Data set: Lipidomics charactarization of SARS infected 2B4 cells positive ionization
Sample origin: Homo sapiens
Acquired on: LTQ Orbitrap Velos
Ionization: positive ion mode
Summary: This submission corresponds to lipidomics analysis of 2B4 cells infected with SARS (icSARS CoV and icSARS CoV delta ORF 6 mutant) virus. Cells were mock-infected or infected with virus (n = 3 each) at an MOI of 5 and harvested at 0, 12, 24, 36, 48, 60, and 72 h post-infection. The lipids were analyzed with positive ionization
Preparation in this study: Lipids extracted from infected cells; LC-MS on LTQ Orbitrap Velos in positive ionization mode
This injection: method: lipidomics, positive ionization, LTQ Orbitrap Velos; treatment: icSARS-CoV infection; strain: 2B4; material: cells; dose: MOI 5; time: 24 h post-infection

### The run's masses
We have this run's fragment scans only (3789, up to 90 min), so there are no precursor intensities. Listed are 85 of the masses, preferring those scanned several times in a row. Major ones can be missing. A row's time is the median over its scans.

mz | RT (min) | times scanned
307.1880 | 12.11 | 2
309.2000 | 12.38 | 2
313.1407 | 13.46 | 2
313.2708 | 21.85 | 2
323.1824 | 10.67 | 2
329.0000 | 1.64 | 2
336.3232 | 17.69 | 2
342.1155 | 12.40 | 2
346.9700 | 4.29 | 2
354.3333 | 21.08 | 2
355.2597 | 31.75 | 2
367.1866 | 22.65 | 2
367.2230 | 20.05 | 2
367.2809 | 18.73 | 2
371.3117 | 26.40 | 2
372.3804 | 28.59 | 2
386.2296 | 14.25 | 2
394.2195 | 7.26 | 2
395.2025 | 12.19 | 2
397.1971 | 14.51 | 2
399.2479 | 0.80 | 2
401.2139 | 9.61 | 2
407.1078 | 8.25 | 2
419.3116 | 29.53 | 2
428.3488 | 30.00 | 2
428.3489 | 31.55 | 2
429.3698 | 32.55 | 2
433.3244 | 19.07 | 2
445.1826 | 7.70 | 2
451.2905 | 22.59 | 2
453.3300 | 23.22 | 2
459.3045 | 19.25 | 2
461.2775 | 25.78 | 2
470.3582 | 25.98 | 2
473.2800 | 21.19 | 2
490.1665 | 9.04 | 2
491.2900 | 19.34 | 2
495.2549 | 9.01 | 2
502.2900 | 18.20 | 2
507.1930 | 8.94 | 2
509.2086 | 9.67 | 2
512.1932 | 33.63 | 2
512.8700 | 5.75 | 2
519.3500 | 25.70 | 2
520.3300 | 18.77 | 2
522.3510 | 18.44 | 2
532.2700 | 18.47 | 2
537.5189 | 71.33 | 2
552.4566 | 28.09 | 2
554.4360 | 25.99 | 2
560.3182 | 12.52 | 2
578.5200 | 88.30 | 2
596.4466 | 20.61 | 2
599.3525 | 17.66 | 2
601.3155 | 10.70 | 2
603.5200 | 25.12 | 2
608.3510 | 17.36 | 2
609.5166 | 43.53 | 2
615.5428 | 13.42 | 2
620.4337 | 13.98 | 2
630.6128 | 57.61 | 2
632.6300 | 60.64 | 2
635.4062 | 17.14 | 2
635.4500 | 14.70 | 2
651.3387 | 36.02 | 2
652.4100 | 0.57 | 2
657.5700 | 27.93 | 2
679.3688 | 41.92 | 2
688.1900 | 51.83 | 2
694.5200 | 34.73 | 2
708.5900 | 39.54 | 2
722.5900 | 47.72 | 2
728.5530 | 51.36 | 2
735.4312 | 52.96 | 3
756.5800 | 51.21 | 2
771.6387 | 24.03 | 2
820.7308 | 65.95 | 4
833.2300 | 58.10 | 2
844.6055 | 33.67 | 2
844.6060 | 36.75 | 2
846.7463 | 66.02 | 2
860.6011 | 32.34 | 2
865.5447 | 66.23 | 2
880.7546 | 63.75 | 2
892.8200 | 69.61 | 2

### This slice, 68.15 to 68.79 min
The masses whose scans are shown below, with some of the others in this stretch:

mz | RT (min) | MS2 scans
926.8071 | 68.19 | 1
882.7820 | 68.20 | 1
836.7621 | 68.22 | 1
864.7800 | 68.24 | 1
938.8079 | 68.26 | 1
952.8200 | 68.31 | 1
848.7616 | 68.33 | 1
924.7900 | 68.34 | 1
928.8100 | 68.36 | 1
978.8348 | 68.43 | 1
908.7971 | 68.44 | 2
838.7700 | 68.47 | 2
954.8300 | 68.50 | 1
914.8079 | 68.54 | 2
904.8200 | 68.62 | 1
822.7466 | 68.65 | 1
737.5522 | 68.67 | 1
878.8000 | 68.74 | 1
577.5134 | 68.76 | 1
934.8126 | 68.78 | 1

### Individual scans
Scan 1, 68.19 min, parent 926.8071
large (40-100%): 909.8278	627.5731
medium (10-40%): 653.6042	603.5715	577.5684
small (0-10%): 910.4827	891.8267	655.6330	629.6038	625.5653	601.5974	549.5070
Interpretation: Tentative composition C59H108NO6+.

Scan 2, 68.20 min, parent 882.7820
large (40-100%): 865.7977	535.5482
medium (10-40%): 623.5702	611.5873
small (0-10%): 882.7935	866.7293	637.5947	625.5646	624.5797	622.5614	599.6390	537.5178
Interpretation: Tentative composition C57H104NO5+. A better scan would help confirm this. Some main peaks are unassigned, so the spectrum may be mixed.

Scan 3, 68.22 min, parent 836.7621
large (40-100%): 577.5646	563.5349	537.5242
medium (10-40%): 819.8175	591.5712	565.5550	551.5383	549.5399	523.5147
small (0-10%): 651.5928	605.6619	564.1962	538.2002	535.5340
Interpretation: Tentative composition C52H102NO6+. A better scan would help confirm this.

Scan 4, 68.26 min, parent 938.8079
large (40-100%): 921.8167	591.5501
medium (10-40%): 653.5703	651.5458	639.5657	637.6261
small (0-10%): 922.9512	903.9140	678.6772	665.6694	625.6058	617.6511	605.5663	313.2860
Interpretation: Tentative composition C60H108NO6+.

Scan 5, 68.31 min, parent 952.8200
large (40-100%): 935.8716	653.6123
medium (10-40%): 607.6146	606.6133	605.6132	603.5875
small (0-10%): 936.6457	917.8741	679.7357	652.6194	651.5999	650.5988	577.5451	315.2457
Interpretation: Tentative composition C61H110NO6+. A better scan would help confirm this.

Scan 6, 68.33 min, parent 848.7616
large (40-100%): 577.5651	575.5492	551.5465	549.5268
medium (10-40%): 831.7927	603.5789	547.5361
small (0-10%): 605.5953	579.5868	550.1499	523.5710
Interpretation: The ion is C53H102NO6+. A better scan would help confirm this.

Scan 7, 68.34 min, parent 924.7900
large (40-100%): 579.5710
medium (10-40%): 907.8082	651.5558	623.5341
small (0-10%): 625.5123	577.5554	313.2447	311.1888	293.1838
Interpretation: Tentative composition C59H106NO6+. A better scan would help confirm this. Confidence 0.73.
Peak assignments: 579.5710 C41H73N+•; 623.5341 C42H71O3+; 651.5558 C43H73NO3+•

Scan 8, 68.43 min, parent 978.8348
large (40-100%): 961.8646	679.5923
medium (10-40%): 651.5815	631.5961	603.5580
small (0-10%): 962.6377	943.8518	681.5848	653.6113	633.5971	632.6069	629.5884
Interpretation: Tentative composition C63H112NO6+. A better scan would help confirm this. Some main peaks are unassigned, so the spectrum may be mixed.

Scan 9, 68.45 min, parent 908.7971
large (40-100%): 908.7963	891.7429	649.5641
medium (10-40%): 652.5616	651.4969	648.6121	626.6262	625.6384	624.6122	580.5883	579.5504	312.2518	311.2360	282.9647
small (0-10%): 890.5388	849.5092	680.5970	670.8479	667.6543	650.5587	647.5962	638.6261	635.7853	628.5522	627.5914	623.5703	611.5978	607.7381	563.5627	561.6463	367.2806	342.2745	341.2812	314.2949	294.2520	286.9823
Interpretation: Tentative composition C59H106NO5+. A better scan would help confirm this.

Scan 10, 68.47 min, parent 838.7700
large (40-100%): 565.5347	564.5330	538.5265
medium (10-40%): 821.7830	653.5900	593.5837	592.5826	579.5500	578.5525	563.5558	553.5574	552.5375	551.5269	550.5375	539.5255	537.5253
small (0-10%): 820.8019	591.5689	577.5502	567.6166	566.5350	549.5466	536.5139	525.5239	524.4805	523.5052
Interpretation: Tentative composition C52H102NO6+. What was isolated is the M+2 isotope of that ion.

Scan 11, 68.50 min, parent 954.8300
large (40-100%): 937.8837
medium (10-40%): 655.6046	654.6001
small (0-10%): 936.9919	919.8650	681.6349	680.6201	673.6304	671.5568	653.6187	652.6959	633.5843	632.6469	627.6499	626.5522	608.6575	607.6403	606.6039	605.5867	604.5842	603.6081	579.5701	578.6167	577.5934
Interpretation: Tentative composition C61H110NO6+. What was isolated is the M+2 isotope of that ion.

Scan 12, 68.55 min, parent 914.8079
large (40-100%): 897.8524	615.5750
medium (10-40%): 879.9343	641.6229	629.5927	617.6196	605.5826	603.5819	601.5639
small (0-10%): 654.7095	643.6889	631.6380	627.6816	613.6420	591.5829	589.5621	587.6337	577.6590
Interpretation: Tentative composition C58H108NO6+.

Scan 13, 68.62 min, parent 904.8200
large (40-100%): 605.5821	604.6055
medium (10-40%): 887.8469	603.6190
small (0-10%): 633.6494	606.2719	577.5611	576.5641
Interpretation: Tentative composition C57H108NO6+. What was isolated is the M+2 isotope of that ion.

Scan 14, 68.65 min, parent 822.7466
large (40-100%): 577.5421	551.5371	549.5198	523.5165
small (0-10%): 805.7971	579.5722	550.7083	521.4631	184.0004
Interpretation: Tentative composition C51H100NO6+.
Peak assignments: 549.5198 C36H69O3+; 551.5371 C36H71O3+

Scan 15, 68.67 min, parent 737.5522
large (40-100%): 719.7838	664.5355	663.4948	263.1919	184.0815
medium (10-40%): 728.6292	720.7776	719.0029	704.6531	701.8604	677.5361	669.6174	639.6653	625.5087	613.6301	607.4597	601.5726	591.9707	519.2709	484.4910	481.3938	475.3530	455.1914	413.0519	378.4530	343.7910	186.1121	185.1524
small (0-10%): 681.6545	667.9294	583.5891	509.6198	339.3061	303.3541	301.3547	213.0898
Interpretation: Tentative composition C42H78N2O6P+. A better scan would help confirm this.

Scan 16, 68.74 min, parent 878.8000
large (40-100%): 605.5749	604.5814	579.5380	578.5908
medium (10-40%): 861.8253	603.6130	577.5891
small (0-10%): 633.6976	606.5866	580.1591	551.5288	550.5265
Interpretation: Tentative composition C55H106NO6+. What was isolated is the M+2 isotope of that ion.

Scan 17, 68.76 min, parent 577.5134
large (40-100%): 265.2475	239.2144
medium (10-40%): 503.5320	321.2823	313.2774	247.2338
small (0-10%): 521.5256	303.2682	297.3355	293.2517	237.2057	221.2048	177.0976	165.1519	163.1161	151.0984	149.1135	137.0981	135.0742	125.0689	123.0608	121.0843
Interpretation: The ion is C37H69O4+. A better scan would help confirm this.

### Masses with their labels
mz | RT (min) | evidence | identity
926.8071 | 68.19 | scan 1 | tentatively C59H108NO6+
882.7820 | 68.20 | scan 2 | tentatively C57H104NO5+ (the spectrum may be mixed)
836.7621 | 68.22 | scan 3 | tentatively C52H102NO6+
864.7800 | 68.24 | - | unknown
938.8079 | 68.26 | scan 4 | tentatively C60H108NO6+
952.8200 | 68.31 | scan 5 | tentatively C61H110NO6+
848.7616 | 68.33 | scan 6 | probably C53H102NO6+
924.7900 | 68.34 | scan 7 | tentatively C59H106NO6+
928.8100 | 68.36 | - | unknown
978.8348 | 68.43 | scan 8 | tentatively C63H112NO6+ (the spectrum may be mixed)
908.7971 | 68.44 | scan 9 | tentatively C59H106NO5+
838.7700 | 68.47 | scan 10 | perhaps an isotope peak of C52H102NO6+
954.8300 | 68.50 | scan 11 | perhaps an isotope peak of C61H110NO6+
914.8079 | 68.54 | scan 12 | tentatively C58H108NO6+
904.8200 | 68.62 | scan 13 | perhaps an isotope peak of C57H108NO6+
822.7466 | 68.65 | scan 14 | tentatively C51H100NO6+
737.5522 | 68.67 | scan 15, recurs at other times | tentatively C42H78N2O6P+ (perhaps background, or a peak's tail)
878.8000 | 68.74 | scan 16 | perhaps an isotope peak of C55H106NO6+
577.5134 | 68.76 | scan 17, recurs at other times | probably C37H69O4+ (perhaps background, or a peak's tail)
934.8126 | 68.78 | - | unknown